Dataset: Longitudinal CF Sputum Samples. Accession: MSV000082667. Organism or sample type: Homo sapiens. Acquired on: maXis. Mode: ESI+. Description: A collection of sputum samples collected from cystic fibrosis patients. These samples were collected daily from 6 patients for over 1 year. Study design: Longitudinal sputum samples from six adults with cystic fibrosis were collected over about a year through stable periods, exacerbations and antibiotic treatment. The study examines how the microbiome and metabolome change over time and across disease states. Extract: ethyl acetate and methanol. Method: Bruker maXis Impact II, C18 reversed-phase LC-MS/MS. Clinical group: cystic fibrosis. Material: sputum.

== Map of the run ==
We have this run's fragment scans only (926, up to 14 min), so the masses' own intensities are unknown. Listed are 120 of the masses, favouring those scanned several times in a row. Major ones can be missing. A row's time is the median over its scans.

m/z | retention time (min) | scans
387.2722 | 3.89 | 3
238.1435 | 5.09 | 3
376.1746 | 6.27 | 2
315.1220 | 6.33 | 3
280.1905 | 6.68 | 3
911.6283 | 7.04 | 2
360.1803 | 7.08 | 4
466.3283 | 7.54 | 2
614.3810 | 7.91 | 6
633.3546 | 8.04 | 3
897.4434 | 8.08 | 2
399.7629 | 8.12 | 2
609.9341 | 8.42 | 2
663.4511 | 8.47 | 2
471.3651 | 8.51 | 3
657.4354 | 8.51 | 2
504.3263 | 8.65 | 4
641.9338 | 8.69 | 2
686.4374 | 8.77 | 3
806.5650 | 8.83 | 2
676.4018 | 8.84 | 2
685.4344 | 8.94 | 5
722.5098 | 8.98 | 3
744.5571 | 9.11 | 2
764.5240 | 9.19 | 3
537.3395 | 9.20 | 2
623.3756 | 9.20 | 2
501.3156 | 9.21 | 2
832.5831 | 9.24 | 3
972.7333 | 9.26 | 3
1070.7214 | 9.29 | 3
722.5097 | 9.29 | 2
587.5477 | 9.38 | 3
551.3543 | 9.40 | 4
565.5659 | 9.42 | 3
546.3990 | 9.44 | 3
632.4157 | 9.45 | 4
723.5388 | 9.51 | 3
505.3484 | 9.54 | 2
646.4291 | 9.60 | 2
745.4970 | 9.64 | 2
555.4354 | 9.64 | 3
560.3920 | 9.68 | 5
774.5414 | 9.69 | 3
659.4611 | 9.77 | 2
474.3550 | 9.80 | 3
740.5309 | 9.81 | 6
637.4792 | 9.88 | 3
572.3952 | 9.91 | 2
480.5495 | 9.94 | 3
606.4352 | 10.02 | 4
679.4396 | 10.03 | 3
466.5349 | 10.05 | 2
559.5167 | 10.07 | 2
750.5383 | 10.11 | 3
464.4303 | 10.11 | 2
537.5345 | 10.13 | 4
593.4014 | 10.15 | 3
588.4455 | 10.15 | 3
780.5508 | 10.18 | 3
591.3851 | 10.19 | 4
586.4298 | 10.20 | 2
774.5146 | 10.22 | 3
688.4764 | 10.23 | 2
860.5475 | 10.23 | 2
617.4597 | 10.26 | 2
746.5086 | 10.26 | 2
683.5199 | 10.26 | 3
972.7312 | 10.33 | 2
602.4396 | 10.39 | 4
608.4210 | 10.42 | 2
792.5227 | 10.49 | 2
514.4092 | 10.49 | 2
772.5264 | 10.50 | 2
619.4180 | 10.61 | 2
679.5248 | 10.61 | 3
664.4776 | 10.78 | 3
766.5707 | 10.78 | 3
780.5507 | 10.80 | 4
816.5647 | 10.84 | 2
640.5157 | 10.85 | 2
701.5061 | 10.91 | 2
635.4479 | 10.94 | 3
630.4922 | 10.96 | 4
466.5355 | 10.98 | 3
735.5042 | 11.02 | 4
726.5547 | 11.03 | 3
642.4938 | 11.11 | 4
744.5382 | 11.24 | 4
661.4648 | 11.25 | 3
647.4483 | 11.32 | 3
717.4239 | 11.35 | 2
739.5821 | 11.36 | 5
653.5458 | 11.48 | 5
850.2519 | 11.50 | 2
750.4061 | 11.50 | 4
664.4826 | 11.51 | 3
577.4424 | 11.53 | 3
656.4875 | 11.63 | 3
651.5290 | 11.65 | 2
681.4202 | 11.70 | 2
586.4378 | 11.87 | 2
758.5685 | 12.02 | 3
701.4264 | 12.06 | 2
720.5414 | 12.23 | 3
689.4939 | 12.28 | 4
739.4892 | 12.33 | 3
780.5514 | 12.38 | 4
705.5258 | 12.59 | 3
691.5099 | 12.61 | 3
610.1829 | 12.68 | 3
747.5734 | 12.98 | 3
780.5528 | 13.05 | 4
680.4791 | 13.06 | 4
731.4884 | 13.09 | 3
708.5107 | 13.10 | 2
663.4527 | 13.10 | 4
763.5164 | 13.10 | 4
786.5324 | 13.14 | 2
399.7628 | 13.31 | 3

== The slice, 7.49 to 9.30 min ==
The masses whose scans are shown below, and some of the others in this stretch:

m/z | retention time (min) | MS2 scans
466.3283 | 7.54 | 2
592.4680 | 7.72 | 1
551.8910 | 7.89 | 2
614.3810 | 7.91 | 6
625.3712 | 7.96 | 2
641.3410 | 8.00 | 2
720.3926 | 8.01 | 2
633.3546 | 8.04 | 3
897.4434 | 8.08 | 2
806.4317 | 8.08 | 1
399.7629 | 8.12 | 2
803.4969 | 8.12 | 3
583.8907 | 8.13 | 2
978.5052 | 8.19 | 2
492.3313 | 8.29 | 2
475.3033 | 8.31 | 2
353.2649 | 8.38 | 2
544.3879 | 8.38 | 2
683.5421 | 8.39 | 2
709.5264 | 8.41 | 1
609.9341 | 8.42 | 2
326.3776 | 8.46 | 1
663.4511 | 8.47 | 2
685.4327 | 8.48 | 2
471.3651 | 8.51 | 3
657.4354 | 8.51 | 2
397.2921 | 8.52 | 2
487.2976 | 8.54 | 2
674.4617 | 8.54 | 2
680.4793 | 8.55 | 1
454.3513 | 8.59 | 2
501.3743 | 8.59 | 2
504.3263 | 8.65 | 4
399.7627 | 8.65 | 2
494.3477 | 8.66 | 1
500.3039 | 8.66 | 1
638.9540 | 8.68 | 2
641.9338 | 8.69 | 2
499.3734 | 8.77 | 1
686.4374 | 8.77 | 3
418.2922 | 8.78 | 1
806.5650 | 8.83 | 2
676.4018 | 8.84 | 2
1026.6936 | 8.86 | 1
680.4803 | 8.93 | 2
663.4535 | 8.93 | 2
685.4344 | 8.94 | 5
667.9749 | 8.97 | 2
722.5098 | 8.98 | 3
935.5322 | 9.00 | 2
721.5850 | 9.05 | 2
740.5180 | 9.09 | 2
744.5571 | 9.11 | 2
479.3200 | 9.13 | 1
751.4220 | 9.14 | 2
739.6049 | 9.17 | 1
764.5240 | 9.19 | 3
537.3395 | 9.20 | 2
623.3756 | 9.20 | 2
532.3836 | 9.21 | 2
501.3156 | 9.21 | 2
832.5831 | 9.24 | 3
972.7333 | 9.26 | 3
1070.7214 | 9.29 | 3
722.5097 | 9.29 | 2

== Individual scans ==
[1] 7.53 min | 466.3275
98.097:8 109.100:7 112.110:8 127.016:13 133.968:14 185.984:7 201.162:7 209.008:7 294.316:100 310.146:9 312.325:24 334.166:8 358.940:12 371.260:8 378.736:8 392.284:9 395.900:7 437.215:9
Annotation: A weak lead: LPE O-18:1, C23H48NO6P, [M+H]+.
Annotated peaks: m/z 98.097 C6H12N+ | m/z 109.100 C8H13+ | m/z 127.016 C2H8O4P+ | m/z 201.162 C15H21+ | m/z 294.316 C20H40N+ | m/z 312.325 C20H42NO+

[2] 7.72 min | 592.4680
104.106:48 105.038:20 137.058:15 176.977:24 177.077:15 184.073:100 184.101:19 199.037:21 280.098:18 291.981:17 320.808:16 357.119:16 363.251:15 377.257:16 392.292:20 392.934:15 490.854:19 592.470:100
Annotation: Ion formula probably C32H67NO6P+.

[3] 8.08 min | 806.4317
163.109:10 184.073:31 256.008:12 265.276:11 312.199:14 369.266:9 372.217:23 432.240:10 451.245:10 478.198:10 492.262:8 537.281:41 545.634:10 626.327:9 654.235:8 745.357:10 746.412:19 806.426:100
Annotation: Losses from the precursor: C2H4O2 to 746.412.

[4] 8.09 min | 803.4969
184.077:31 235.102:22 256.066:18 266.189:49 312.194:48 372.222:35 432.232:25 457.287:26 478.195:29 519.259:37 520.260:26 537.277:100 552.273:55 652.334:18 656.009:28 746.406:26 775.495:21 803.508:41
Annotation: Ion formula probably C42H78KNaO8P+. This ion alone may not settle the call.
Annotated peaks: m/z 775.495 C41H78KNaO7P+

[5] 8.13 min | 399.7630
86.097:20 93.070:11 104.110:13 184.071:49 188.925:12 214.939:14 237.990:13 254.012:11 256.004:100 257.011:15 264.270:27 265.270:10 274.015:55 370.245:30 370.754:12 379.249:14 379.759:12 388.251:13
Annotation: Low-mass fragments fit 93.070 C7H9+, 86.097 C5H12N+.

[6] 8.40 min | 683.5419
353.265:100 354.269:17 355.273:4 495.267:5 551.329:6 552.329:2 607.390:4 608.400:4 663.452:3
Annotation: Ion formula C38H76NaO8+; adduct and structure open.

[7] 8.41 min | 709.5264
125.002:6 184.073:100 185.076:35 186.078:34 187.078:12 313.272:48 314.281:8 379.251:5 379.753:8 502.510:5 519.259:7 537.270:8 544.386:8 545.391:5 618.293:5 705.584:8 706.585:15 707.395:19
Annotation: A weak lead: SM 35:5;O2, C40H73N2O6P, [M+H]+.
Annotated peaks: m/z 184.073 C5H15NO4P+ | m/z 313.272 C19H37O3+

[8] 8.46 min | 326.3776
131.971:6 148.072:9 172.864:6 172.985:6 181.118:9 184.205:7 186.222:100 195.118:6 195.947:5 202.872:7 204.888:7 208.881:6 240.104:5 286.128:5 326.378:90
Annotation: Didecyl-dimethylammonium, CCCCCCCCCC[N+](C)(C)CCCCCCCCCC or a close isomer (C22H48N, [M]+). Likely class: Organonitrogen compounds.
Structure candidates for C22H48N [M]+, most likely first: Didecyl-dimethylammonium, CCCCCCCCCC[N+](C)(C)CCCCCCCCCC, p=0.43 | not listed, p=0.57
Annotated peaks: m/z 184.205 C12H26N+ | m/z 186.222 C12H28N+ | m/z 326.378 precursor

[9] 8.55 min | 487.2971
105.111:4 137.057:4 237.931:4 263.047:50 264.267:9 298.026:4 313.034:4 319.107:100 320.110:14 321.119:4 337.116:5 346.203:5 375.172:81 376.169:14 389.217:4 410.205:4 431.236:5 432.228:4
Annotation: [M+H]+ of C29H43O4P; best candidate, uncertain: CC(C)(C)c1cc2c(c(C(C)(C)C)c1)OP(=O)(O)Oc1c(cc(C(C)(C)C)cc1C(C)(C)C)C2. This scan alone may not settle the call.
Structure candidates for C29H43O4P [M+H]+, most likely first: CC(C)(C)c1cc2c(c(C(C)(C)C)c1)OP(=O)(O)Oc1c(cc(C(C)(C)C)cc1C(C)(C)C)C2, p=0.53 | not listed, p=0.47
Annotated peaks: m/z 319.107 C17H20O4P+ | m/z 375.172 C21H28O4P+ | m/z 431.236 C25H36O4P+

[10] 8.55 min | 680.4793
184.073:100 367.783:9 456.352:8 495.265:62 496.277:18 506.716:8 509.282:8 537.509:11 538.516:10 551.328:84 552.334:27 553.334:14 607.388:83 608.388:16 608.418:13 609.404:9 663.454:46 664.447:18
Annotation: Ion formula C42H67NO4P+; adduct and structure open.
Annotated peaks: m/z 184.073 C5H15NO4P+ | m/z 495.265 C30H40O4P+ | m/z 509.282 C31H42O4P+ | m/z 551.328 C34H48O4P+ | m/z 607.388 C38H56O4P+ | m/z 608.418 C38H59NO3P+ | m/z 609.404 C38H58O4P+ | m/z 663.454 C42H64O4P+ | m/z 664.447 C41H63NO4P+

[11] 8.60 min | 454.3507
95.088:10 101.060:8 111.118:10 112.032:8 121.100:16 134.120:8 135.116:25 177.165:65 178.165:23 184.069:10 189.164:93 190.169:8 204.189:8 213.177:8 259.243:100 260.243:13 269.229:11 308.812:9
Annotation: Ion formula probably C26H48NO5+.
Annotated peaks: m/z 101.060 C5H9O2+ | m/z 121.100 C9H13+ | m/z 135.116 C10H15+ | m/z 177.165 C13H21+ | m/z 189.164 C14H21+ | m/z 259.243 C19H31+

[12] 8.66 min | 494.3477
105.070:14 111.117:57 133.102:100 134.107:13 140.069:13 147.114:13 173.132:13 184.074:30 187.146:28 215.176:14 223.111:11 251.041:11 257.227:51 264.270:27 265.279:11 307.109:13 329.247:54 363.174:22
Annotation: Low-mass fragments fit 173.132 C13H17+, 133.102 C10H13+, 111.117 C8H15+, 105.070 C8H9+.

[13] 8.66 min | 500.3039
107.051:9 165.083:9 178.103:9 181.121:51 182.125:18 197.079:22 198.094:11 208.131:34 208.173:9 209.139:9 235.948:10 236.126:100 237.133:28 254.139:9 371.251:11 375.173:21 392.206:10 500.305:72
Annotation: No annotation.

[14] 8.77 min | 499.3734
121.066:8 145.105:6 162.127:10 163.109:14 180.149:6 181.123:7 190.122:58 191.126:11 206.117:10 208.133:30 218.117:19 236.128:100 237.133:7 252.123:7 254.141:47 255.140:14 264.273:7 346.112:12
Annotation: Ion formula probably C27H51N2O6+.
Annotated peaks: m/z 121.066 C8H9O+ | m/z 162.127 C11H16N+ | m/z 181.123 C11H17O2+ | m/z 190.122 C12H16NO+ | m/z 206.117 C12H16NO2+ | m/z 208.133 C12H18NO2+ | m/z 218.117 C13H16NO2+ | m/z 236.128 C13H18NO3+ | m/z 252.123 C13H18NO4+

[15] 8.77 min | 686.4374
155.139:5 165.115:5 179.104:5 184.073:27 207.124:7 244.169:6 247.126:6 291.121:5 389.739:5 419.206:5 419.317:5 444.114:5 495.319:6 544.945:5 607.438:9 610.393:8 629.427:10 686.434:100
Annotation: A weak lead: PS 30:2, C36H66NO10P, [M+H-H2O]+.
Annotated peaks: m/z 184.073 C5H15NO4P+ | m/z 244.169 C16H22NO+ | m/z 419.317 C26H43O4+ | m/z 686.434 precursor

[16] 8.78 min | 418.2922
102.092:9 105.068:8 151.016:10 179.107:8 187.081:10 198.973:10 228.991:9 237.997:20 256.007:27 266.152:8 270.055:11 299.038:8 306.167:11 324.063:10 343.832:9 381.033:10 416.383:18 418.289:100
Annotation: Ion formula probably C23H41NNaO4+. This ion alone may not settle the call.

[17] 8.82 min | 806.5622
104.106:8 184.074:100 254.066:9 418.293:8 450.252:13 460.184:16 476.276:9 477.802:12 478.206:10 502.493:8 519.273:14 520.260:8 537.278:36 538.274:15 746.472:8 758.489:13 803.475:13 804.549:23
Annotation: Ion formula probably C46H81NO8P+. This scan alone may not settle the call.

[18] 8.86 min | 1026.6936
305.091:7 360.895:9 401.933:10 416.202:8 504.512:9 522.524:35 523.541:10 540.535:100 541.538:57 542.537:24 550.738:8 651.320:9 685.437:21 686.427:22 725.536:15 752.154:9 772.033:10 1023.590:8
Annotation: Ion formula probably C52H100NO18+. Much of the strong signal is not assigned to this ion.

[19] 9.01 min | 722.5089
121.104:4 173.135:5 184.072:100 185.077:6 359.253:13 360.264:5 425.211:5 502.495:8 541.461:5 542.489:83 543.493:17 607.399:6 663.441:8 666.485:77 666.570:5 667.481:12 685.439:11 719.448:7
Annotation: Ion formula probably C41H73NO7P+.
Annotated peaks: m/z 184.072 C5H15NO4P+ | m/z 360.264 C19H39NO3P+ | m/z 425.211 C22H34O6P+ | m/z 502.495 C34H64NO+ | m/z 541.461 C36H61O3+ | m/z 663.441 C38H64O7P+ | m/z 666.485 C38H69NO6P+

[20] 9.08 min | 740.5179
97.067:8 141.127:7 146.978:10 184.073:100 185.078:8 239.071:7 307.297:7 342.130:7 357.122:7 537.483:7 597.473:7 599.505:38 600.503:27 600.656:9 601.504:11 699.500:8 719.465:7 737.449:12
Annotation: Ion formula probably C41H75NO8P+.
Annotated peaks: m/z 141.127 C9H17O+ | m/z 184.073 C5H15NO4P+ | m/z 239.071 C15H11O3+ | m/z 307.297 C21H39O+ | m/z 357.122 C20H22O4P+ | m/z 537.483 C34H65O4+ | m/z 599.505 C39H67O4+ | m/z 699.500 C39H72O8P+

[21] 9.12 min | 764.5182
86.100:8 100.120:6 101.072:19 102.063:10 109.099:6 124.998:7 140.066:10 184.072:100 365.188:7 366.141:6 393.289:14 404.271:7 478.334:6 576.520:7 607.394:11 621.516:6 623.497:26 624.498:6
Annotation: Ion formula probably C43H75NO8P+.
Annotated peaks: m/z 124.998 C2H6O4P+ | m/z 184.072 C5H15NO4P+

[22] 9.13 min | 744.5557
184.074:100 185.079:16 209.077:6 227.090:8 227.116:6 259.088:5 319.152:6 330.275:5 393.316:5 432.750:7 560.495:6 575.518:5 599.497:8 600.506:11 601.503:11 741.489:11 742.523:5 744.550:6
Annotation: Ion formula probably C41H79NO8P+.
Annotated peaks: m/z 227.090 C11H15O5+ | m/z 575.518 C34H72O4P+ | m/z 600.506 C35H71NO4P+ | m/z 744.550 precursor

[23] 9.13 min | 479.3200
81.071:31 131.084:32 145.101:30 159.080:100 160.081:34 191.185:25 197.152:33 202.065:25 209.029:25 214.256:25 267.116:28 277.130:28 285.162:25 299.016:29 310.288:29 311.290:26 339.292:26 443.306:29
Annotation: Low-mass fragments fit 145.101 C11H13+, 81.071 C6H9+.

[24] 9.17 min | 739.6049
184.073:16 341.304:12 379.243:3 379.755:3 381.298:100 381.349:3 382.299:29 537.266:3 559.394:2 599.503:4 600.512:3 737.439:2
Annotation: Ion formula C42H84NaO8+; adduct and structure open.
Annotated peaks: m/z 341.304 C21H41O3+

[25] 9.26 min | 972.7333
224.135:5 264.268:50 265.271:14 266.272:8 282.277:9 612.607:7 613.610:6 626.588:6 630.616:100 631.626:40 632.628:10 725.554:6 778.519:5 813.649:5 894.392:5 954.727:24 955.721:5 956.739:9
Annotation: C54H102NO13+; most likely C54H101NO13 as [M+H]+. No structure assigned.
Annotated peaks: m/z 264.268 C18H34N+ | m/z 282.277 C18H36NO+ | m/z 612.607 C42H78NO+ | m/z 613.610 C39H81O4+ | m/z 626.588 C42H76NO2+ | m/z 630.616 C42H80NO2+ | m/z 725.554 C42H77O9+ | m/z 813.649 C47H89O10+ | m/z 954.727 C54H100NO12+

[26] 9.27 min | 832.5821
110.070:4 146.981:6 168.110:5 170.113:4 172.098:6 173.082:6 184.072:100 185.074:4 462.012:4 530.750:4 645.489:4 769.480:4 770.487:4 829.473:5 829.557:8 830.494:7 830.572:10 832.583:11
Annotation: C48H83NO8P+; most likely C48H82NO8P as [M+H]+. No structure assigned.
Annotated peaks: m/z 172.098 C8H14NO3+ | m/z 173.082 C8H13O4+ | m/z 184.072 C5H15NO4P+ | m/z 645.489 C36H70O7P+ | m/z 832.583 precursor

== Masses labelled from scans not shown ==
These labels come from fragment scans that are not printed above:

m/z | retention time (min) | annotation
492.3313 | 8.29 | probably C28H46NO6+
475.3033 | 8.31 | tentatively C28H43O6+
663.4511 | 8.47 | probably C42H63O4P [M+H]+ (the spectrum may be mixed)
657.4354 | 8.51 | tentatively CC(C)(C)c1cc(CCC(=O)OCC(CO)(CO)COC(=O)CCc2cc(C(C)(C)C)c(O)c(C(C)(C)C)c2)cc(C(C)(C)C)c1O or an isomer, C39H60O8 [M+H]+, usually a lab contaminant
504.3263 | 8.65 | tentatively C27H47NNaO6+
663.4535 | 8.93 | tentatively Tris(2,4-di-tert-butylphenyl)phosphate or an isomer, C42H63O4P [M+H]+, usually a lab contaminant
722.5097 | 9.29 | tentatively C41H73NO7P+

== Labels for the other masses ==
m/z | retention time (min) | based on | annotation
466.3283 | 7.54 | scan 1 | tentatively LPE O-18:1, C23H48NO6P [M+H]+
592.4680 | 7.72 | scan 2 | tentatively C32H67NO6P+
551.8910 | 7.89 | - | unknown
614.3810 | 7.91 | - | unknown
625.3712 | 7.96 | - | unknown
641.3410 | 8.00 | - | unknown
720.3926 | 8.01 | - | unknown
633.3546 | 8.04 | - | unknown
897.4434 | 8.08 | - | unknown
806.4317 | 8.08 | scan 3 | unknown
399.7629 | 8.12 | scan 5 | unknown
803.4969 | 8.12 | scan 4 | tentatively C42H78KNaO8P+
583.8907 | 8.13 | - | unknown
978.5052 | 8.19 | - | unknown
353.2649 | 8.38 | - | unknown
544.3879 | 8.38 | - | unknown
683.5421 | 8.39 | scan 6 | C38H76NaO8+
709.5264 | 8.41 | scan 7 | tentatively SM 35:5;O2, C40H73N2O6P [M+H]+
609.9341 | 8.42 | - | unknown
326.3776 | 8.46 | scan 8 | Didecyl-dimethylammonium or an isomer, C22H48N [M]+, usually a lab contaminant
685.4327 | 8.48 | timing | probably [M+Na]+ of the molecule that gives 663.4511 (C42H63O4P)
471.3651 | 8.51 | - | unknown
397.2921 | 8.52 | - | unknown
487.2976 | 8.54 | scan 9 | tentatively CC(C)(C)c1cc2c(c(C(C)(C)C)c1)OP(=O)(O)Oc1c(cc(C(C)(C)C)cc1C(C)(C)C)C2, C29H43O4P [M+H]+, usually a lab contaminant
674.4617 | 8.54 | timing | probably [M+NH4]+ of the molecule that gives 657.4354 (C39H60O8), usually a lab contaminant
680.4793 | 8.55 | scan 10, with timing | probably [M+NH4]+ of the molecule that gives 663.4511 (C42H63O4P)
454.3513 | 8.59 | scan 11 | tentatively C26H48NO5+
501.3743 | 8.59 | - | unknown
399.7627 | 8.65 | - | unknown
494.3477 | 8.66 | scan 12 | unknown
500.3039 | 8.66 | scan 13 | unknown
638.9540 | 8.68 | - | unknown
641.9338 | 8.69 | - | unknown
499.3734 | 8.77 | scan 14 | tentatively C27H51N2O6+
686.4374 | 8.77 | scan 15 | tentatively PS 30:2, C36H66NO10P [M+H-H2O]+
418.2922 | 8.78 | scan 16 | tentatively C23H41NNaO4+
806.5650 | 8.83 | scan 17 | tentatively C46H81NO8P+
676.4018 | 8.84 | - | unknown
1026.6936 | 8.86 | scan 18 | tentatively C52H100NO18+ (the spectrum may be mixed)
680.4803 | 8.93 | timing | probably [M+NH4]+ of the molecule that gives 663.4535 (tentatively Tris(2,4-di-tert-butylphenyl)phosphate or an isomer), usually a lab contaminant
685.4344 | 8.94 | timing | probably [M+Na]+ of the molecule that gives 663.4535 (tentatively Tris(2,4-di-tert-butylphenyl)phosphate or an isomer), usually a lab contaminant
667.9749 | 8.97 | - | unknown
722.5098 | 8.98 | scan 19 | tentatively C41H73NO7P+
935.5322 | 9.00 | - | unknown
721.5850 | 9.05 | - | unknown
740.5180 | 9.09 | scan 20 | tentatively C41H75NO8P+
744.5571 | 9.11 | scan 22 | tentatively C41H79NO8P+
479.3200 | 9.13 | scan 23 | unknown
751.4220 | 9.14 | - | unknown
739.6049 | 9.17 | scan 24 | C42H84NaO8+
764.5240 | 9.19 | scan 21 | tentatively C43H75NO8P+
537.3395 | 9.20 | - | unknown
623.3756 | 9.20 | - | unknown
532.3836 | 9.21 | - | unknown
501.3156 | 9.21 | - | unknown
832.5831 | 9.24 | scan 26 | probably C48H82NO8P [M+H]+
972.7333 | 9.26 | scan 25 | probably C54H101NO13 [M+H]+
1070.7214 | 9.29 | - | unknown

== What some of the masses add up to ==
- At 8.47 min, 3 masses probably come from one molecule, C42H63O4P: 663.4511 [M+H]+, 685.4327 [M+Na]+ and 680.4793 [M+NH4]+.
- At 8.51 min, 2 masses probably come from one molecule, tentatively CC(C)(C)c1cc(CCC(=O)OCC(CO)(CO)COC(=O)CCc2cc(C(C)(C)C)c(O)c(C(C)(C)C)c2)cc(C(C)(C)C)c1O or an isomer (C39H60O8), usually a lab contaminant: 657.4354 [M+H]+ and 674.4617 [M+NH4]+.
- At 8.93 min, 3 masses probably come from one molecule, tentatively Tris(2,4-di-tert-butylphenyl)phosphate or an isomer (C42H63O4P), usually a lab contaminant: 663.4535 [M+H]+, 685.4344 [M+Na]+ and 680.4803 [M+NH4]+.